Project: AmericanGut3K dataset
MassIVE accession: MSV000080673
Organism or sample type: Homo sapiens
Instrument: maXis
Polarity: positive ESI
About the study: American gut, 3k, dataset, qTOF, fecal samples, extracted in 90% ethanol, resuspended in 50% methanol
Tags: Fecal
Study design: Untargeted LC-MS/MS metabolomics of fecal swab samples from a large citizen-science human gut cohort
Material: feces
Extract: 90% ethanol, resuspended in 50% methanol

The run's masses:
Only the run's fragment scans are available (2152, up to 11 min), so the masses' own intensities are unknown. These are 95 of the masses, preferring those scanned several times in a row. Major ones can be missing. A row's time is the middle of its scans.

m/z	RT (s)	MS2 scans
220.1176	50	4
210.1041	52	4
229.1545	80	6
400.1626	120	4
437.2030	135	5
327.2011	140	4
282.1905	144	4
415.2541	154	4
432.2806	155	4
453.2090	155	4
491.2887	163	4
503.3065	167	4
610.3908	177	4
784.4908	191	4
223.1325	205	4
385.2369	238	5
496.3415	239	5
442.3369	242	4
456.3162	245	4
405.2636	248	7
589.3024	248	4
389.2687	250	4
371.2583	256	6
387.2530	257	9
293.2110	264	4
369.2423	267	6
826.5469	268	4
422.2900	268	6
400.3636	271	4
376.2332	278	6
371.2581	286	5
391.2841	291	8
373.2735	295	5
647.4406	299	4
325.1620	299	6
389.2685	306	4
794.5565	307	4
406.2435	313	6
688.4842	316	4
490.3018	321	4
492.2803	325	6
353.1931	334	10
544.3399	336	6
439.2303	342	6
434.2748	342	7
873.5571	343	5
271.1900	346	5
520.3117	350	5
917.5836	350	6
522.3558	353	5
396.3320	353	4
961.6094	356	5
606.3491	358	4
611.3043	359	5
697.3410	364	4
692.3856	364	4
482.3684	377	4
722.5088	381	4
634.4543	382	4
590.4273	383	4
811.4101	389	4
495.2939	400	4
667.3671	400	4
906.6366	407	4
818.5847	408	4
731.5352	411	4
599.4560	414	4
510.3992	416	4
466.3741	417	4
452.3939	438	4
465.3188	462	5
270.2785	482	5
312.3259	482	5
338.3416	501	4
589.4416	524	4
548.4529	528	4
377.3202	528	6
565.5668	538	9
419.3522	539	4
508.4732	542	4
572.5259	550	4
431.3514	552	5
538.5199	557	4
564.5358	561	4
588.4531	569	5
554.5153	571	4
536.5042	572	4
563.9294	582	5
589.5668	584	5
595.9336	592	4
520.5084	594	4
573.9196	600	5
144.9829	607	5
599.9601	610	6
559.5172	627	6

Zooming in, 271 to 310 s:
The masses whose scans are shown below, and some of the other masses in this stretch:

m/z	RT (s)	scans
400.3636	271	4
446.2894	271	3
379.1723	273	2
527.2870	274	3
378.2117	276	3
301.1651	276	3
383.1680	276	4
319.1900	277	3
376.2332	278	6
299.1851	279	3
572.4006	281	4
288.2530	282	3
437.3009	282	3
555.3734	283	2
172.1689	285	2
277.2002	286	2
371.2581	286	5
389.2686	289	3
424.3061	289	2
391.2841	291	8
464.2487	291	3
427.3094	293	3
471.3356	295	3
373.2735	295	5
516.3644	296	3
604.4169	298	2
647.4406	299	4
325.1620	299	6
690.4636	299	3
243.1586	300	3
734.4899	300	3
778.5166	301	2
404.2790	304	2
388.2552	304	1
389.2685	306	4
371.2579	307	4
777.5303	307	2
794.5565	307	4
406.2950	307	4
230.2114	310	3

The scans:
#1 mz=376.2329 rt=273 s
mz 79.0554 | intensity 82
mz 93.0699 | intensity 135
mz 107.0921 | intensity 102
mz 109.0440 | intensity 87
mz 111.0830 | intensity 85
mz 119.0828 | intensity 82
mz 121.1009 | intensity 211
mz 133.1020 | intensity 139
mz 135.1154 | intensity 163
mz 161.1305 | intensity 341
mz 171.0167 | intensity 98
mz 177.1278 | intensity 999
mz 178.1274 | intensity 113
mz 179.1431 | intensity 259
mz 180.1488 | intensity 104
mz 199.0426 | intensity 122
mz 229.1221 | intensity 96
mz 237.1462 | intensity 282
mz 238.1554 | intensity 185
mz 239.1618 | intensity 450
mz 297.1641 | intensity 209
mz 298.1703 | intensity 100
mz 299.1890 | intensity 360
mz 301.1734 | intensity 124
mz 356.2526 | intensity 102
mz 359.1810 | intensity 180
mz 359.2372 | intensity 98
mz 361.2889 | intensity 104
The ion is C18H34NO7+. A better scan would help confirm this.

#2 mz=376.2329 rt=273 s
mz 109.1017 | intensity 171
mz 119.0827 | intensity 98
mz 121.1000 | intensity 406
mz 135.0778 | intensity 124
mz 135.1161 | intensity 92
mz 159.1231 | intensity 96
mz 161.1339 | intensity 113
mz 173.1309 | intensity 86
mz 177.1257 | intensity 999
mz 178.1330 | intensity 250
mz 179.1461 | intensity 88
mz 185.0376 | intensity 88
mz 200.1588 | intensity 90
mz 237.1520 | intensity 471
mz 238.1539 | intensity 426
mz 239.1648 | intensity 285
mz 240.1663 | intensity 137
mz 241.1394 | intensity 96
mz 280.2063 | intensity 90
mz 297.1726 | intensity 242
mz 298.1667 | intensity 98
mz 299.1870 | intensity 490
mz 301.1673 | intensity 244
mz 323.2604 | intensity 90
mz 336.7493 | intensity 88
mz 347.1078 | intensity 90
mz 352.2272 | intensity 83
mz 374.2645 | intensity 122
The ion is C18H34NO7+. A better scan would help confirm this.

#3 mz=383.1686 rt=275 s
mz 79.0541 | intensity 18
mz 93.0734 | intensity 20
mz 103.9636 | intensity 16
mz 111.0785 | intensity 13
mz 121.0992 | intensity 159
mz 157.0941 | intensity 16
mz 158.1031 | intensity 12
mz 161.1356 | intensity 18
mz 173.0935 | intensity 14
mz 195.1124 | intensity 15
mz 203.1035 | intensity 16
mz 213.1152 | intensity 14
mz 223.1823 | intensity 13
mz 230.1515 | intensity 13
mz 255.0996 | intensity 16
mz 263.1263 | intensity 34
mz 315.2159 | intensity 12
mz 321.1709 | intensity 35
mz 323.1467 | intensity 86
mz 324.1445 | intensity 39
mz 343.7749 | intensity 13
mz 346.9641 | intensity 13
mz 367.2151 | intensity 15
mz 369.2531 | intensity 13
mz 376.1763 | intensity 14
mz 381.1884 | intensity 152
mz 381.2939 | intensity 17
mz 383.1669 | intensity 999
Ion formula probably C17H28NaO8+. A better scan would help confirm this. (p = 0.81).
Peak assignments:
383.1669 C17H28NaO8+ precursor
323.1467 C15H24NaO6+
203.1035 C11H16NaO2+
173.0935 C10H14NaO+
111.0785 C5H12NaO+
79.0541 C6H7+

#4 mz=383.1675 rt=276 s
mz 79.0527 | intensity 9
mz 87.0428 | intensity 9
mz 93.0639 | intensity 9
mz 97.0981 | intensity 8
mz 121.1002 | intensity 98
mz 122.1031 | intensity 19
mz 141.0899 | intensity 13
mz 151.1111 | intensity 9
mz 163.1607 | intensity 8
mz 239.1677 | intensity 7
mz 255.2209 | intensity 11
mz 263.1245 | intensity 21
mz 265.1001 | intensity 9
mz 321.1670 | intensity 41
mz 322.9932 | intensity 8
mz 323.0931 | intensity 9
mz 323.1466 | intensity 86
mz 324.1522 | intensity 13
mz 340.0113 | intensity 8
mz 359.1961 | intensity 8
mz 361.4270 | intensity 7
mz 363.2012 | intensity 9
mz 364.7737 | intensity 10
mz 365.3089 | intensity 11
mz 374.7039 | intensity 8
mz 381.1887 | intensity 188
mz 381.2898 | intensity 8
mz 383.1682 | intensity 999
Ion C17H28NaO8+, likely [M+Na]+ of C17H28O8; structure open. (p = 0.94).
Peak assignments:
383.1682 C17H28NaO8+ precursor
323.1466 C15H24NaO6+
321.1670 C16H26NaO5+
263.1245 C13H20NaO4+
151.1111 C10H15O+
141.0899 C8H13O2+
121.1002 C9H13+

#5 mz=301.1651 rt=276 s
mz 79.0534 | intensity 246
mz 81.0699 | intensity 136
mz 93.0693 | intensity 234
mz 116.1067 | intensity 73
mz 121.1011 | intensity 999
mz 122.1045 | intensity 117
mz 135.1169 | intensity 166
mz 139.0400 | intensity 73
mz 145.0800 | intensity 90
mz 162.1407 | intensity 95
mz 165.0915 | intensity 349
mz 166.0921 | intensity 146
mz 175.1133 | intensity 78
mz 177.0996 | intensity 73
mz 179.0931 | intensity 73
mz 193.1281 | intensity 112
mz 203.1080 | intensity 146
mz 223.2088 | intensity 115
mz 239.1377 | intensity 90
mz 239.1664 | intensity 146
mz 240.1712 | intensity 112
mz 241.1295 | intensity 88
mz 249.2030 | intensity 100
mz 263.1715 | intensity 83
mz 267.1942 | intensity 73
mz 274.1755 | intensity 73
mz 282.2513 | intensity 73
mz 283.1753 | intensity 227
Ion formula probably C15H25O6+. (p = 0.60).
Peak assignments:
165.0915 C10H13O2+
135.1169 C10H15+
121.1011 C9H13+
93.0693 C7H9+
81.0699 C6H9+
79.0534 C6H7+

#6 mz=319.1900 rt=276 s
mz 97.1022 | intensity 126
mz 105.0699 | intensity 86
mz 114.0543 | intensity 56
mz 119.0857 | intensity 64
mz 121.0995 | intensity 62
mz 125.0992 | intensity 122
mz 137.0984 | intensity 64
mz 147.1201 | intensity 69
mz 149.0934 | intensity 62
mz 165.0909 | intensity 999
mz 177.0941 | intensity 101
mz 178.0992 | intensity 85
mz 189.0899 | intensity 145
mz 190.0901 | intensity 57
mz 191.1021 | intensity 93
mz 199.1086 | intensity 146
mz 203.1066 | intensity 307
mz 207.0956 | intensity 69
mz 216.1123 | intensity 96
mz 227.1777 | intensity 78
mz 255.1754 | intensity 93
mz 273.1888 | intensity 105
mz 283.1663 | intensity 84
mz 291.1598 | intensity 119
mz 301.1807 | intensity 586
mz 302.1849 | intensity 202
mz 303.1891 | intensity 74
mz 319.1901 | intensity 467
Ion C19H27O4+, likely [M+H]+ of C19H26O4; structure open. (p = 0.80).
Structure candidates for C19H26O4 [M+H]+, most likely first:
Cc1c(C)c2c(c(C)c1O)C=CC(C)(CCCC(C)C(=O)O)O2 (in silico), p=0.12
not listed, p=0.88
Peak assignments:
319.1901 C19H27O4+ precursor
301.1807 C19H25O3+
291.1598 C17H23O4+
255.1754 C18H23O+
227.1777 C17H23+
203.1066 C13H15O2+
189.0899 C12H13O2+
165.0909 C10H13O2+
119.0857 C9H11+
105.0699 C8H9+

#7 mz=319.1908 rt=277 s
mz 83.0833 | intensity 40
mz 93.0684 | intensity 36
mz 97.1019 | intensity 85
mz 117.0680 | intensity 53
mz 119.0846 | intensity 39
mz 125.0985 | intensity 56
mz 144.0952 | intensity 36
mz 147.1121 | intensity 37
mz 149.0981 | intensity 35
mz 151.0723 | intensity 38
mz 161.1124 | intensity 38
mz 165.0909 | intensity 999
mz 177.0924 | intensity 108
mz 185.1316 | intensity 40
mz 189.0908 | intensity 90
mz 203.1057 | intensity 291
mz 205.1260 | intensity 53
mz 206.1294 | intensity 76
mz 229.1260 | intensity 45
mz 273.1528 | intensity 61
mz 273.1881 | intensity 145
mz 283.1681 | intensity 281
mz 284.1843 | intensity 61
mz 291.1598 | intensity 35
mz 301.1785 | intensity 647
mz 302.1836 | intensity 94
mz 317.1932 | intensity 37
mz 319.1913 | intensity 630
Ion C19H27O4+, likely [M+H]+ of C19H26O4; structure open. (p = 0.86).
Structure candidates for C19H26O4 [M+H]+, most likely first:
Cc1c(C)c2c(c(C)c1O)C=CC(C)(CCCC(C)C(=O)O)O2 (in silico), p=0.11
not listed, p=0.89
Peak assignments:
319.1913 C19H27O4+ precursor
301.1785 C19H25O3+
283.1681 C19H23O2+
203.1057 C13H15O2+
189.0908 C12H13O2+
185.1316 C14H17+
165.0909 C10H13O2+
97.1019 C7H13+

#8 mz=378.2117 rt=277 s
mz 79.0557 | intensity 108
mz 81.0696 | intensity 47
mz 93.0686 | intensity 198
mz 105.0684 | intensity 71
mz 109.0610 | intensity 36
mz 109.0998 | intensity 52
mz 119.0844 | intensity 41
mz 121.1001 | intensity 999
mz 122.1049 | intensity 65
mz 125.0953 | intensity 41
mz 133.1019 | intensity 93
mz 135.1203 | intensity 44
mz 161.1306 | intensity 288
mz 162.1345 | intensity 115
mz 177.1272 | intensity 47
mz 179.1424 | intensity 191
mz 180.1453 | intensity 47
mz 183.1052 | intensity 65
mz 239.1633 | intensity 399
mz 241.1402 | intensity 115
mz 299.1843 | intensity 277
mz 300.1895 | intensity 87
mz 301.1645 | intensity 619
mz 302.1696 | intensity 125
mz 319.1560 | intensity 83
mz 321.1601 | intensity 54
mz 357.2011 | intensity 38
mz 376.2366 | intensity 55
Elutes with scan 4, and together they fit one molecule, C17H28O8, as [M+Na]+ there and [M+NH4]+ here. The ion is then C17H32NO8+.
Peak assignments:
301.1645 C15H25O6+
299.1843 C16H27O5+
239.1633 C14H23O3+
179.1424 C12H19O+
177.1272 C12H17O+
133.1019 C10H13+
125.0953 C8H13O+
121.1001 C9H13+
119.0844 C9H11+
81.0696 C6H9+

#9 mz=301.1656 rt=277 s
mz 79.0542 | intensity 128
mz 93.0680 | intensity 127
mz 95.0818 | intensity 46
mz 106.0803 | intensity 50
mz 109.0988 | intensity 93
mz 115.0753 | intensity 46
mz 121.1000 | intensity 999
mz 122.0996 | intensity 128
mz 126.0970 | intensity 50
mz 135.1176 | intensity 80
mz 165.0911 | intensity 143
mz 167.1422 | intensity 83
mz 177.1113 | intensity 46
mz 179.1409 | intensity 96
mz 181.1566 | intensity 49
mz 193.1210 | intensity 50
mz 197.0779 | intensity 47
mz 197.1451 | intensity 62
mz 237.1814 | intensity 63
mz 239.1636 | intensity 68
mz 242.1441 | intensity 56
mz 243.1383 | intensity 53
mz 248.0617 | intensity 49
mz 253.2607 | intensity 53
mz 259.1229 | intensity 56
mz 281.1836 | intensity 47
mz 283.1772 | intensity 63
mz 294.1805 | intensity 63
Ion formula probably C15H25O6+. A better scan would help confirm this. (p = 0.88).
Peak assignments:
239.1636 C14H23O3+
193.1210 C12H17O2+
167.1422 C11H19O+
165.0911 C10H13O2+
121.1000 C9H13+
115.0753 C6H11O2+
79.0542 C6H7+

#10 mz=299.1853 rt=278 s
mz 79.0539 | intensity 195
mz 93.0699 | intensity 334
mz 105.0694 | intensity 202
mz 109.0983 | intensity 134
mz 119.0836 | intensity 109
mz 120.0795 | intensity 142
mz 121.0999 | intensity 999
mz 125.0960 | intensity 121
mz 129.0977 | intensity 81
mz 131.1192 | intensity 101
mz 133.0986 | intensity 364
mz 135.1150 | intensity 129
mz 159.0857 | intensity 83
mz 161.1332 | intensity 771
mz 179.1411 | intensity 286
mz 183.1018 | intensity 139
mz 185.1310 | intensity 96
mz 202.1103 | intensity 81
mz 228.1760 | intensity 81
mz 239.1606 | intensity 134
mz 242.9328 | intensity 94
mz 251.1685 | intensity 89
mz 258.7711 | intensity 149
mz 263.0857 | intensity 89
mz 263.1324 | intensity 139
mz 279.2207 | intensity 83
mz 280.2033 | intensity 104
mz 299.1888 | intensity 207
Low-mass fragments fit 105.0694 C8H9+, 93.0699 C7H9+, 79.0539 C6H7+.

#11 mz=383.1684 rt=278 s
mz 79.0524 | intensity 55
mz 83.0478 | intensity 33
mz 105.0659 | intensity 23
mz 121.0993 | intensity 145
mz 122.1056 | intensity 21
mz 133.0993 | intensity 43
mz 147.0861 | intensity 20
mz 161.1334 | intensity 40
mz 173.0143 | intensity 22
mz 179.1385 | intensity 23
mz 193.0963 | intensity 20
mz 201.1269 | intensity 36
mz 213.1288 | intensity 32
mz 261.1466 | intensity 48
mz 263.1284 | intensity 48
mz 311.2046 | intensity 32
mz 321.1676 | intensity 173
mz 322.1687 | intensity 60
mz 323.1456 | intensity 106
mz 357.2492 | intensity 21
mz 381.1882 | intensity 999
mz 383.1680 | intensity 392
Ion C17H28NaO8+, likely [M+Na]+ of C17H28O8; structure open.

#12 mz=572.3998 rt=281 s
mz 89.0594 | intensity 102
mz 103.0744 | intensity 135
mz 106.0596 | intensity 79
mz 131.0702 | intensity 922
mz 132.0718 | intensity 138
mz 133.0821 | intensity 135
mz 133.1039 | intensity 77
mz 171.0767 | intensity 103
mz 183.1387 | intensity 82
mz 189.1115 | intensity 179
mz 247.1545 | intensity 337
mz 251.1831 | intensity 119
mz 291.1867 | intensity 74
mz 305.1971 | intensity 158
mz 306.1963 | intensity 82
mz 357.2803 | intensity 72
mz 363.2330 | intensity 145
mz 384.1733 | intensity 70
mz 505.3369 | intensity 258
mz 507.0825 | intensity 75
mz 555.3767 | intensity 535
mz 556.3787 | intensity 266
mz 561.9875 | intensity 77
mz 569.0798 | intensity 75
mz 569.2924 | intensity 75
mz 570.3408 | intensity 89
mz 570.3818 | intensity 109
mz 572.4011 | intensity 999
Ion C27H58NO11+, likely [M+NH4]+ of C27H54O11; structure open. A better scan would help confirm this. (p = 0.92).
Peak assignments:
572.4011 C27H58NO11+ precursor
505.3369 C26H49O9+
305.1971 C15H29O6+
247.1545 C12H23O5+
189.1115 C9H17O4+
183.1387 C11H19O2+
131.0702 C6H11O3+
103.0744 C5H11O2+
89.0594 C4H9O2+

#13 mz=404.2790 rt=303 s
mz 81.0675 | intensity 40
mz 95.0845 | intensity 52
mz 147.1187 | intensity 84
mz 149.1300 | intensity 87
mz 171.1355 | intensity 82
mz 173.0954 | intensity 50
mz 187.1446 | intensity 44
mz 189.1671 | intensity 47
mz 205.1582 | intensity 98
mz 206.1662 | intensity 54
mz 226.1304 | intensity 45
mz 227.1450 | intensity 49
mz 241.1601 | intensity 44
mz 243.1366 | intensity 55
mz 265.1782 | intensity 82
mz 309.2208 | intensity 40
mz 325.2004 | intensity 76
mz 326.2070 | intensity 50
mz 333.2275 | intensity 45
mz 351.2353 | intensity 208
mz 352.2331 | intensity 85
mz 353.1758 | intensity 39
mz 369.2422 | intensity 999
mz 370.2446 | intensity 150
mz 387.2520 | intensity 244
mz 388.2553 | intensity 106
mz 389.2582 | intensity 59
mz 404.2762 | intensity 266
The ion is C24H38NO4+. (p = 0.98). Class: Steroids and steroid derivatives.
Peak assignments:
404.2762 C24H38NO4+ precursor
387.2520 C24H35O4+
369.2422 C24H33O3+
309.2208 C22H29O+
265.1782 C16H25O3+
243.1366 C16H19O2+
205.1582 C14H21O+
173.0954 C12H13O+
95.0845 C7H11+

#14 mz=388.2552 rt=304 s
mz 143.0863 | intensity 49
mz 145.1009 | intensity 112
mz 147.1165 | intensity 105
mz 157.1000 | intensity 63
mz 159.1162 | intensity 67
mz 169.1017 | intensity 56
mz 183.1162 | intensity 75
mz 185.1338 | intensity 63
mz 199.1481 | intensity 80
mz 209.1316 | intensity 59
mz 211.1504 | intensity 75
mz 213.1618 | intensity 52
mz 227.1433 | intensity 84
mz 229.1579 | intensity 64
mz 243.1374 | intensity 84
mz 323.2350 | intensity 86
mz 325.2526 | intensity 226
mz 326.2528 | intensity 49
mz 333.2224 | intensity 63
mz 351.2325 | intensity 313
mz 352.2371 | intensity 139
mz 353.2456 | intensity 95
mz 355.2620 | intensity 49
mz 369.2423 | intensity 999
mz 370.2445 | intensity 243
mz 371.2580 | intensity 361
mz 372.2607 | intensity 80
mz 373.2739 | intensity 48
Low-mass fragments fit 169.1017 C13H13+, 159.1162 C12H15+, 147.1165 C11H15+, 145.1009 C11H13+.

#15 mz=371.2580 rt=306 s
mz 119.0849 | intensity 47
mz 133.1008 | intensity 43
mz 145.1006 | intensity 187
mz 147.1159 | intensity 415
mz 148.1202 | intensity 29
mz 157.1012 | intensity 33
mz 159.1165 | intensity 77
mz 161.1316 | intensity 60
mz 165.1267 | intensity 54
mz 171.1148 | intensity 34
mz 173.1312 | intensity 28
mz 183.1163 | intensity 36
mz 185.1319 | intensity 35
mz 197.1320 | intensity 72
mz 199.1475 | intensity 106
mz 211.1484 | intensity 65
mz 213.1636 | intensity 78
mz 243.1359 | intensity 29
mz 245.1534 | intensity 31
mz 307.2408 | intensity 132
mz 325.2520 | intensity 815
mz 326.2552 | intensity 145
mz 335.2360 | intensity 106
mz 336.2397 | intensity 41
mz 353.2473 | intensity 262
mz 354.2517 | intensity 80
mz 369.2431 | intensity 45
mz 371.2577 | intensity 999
The ion is C24H35O3+. (p = 1.00). Class: Steroids and steroid derivatives. Possibly formed in the source.
Peak assignments:
371.2577 C24H35O3+ precursor
353.2473 C24H33O2+
335.2360 C24H31O+
325.2520 C23H33O+
307.2408 C23H31+
213.1636 C16H21+
211.1484 C16H19+
199.1475 C15H19+
197.1320 C15H17+
185.1319 C14H17+
183.1163 C14H15+
165.1267 C11H17O+
161.1316 C12H17+
159.1165 C12H15+
157.1012 C12H13+
147.1159 C11H15+
145.1006 C11H13+
133.1008 C10H13+
119.0849 C9H11+

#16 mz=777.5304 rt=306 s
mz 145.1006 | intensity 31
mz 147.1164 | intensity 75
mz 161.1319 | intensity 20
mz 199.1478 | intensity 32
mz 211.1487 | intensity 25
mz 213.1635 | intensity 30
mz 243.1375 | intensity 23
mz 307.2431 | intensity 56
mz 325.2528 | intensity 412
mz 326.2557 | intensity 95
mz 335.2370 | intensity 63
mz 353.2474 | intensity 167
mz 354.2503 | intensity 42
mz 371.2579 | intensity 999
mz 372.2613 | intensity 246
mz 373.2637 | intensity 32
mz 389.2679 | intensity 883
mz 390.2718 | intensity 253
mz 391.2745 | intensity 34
The ion is C48H73O8+. (p = 1.00). Class: Steroids and steroid derivatives.
Peak assignments:
389.2679 C24H37O4+
371.2579 C24H35O3+
353.2474 C24H33O2+
335.2370 C24H31O+
325.2528 C23H33O+
307.2431 C23H31+
147.1164 C11H15+

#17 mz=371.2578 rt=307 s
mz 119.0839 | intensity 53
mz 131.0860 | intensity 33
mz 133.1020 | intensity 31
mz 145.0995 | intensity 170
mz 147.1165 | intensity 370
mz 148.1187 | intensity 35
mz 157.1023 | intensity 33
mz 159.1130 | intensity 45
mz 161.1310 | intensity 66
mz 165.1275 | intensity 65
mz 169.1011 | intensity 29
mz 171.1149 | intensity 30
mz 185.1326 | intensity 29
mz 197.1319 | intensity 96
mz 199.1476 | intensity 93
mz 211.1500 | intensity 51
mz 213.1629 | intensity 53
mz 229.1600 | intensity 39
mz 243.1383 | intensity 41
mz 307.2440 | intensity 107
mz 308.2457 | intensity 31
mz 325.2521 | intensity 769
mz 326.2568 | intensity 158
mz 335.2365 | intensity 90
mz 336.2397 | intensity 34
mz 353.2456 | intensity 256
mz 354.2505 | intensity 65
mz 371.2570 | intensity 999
The ion is C24H35O3+. Possibly formed in the source. (p = 1.00).
Peak assignments:
371.2570 C24H35O3+ precursor
353.2456 C24H33O2+
335.2365 C24H31O+
325.2521 C23H33O+
243.1383 C16H19O2+
213.1629 C16H21+
199.1476 C15H19+
197.1319 C15H17+
165.1275 C11H17O+
147.1165 C11H15+
131.0860 C10H11+

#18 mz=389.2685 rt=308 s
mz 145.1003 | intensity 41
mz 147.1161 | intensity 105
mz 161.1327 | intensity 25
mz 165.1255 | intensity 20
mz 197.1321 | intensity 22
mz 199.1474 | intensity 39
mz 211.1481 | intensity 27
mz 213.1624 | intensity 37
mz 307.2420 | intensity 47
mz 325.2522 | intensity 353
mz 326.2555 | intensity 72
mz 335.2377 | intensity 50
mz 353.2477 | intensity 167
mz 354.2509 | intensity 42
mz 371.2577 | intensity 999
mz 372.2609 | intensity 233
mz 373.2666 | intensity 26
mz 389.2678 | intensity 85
The ion is C24H37O4+. (p = 1.00). Class: Steroids and steroid derivatives.
Peak assignments:
389.2678 C24H37O4+ precursor
371.2577 C24H35O3+
353.2477 C24H33O2+
335.2377 C24H31O+
325.2522 C23H33O+
307.2420 C23H31+
147.1161 C11H15+
145.1003 C11H13+

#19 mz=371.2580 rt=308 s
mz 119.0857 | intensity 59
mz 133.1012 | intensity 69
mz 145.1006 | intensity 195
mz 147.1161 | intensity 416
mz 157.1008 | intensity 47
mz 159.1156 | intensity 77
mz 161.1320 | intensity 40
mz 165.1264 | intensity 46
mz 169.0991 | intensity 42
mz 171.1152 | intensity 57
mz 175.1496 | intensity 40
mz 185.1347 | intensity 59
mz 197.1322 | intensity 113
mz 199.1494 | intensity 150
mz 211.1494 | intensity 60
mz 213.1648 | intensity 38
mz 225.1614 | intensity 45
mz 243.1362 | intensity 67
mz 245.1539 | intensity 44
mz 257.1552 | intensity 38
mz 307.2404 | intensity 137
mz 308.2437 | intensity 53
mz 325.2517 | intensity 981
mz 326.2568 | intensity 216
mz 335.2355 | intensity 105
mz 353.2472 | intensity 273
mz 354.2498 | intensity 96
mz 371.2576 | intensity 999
The ion is C24H35O3+. Possibly formed in the source. (p = 1.00).
Peak assignments:
371.2576 C24H35O3+ precursor
353.2472 C24H33O2+
335.2355 C24H31O+
325.2517 C23H33O+
307.2404 C23H31+
245.1539 C16H21O2+
243.1362 C16H19O2+
197.1322 C15H17+
165.1264 C11H17O+
161.1320 C12H17+
159.1156 C12H15+
157.1008 C12H13+
147.1161 C11H15+
145.1006 C11H13+
133.1012 C10H13+
119.0857 C9H11+

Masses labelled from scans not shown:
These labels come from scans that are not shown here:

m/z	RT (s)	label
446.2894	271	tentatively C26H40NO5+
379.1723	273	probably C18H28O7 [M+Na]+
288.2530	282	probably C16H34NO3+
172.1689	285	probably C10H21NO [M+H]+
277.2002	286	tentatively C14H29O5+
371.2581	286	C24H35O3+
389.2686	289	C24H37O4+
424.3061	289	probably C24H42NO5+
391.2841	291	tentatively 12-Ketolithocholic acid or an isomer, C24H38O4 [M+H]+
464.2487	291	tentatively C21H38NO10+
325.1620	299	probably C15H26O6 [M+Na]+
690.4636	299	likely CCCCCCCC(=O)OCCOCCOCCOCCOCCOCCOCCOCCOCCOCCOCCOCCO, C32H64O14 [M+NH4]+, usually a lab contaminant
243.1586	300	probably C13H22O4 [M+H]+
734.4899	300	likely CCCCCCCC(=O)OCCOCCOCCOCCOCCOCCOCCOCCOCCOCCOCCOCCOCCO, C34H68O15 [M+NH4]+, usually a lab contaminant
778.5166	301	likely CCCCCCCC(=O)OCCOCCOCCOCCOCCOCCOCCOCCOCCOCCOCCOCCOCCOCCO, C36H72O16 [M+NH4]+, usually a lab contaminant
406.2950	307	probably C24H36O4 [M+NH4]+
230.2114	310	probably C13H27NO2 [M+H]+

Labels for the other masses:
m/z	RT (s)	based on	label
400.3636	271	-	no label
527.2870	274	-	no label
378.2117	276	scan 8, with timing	probably [M+NH4]+ of the molecule that gives 383.1680 (C17H28O8)
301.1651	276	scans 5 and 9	tentatively C15H25O6+
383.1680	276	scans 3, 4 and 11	probably C17H28O8 [M+Na]+
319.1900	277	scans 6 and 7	probably C19H26O4 [M+H]+
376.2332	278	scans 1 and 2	probably C18H34NO7+
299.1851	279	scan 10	no label
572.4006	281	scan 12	probably C27H54O11 [M+NH4]+
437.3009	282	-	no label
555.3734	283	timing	probably [M+H]+ of the molecule that gives 572.4006 (C27H54O11)
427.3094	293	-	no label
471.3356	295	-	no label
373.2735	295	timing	probably [M+H-H2O]+ of the molecule that gives 391.2841 (tentatively 12-Ketolithocholic acid or an isomer)
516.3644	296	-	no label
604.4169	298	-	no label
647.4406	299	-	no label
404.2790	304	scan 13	C24H38NO4+
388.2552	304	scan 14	no label
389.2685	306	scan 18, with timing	probably [M+H]+ of the molecule that gives 406.2950 (C24H36O4)
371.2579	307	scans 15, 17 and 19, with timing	probably [M+H-H2O]+ of the molecule that gives 406.2950 (C24H36O4)
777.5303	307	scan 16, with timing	probably [2M+H]+ of the molecule that gives 406.2950 (C24H36O4)
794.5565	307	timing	probably [2M+NH4]+ of the molecule that gives 406.2950 (C24H36O4)

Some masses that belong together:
- At 276 s, 2 masses probably come from one molecule, C17H28O8: 383.1680 [M+Na]+ and 378.2117 [M+NH4]+.
- At 281 s, 2 masses probably come from one molecule, C27H54O11: 572.4006 [M+NH4]+ and 555.3734 [M+H]+.
- At 291 s, 2 masses probably come from one molecule, tentatively 12-Ketolithocholic acid or an isomer (C24H38O4): 391.2841 [M+H]+ and 373.2735 [M+H-H2O]+.
- At 307 s, 5 masses probably come from one molecule, C24H36O4: 406.2950 [M+NH4]+, 389.2685 [M+H]+, 371.2579 [M+H-H2O]+, 777.5303 [2M+H]+ and 794.5565 [2M+NH4]+.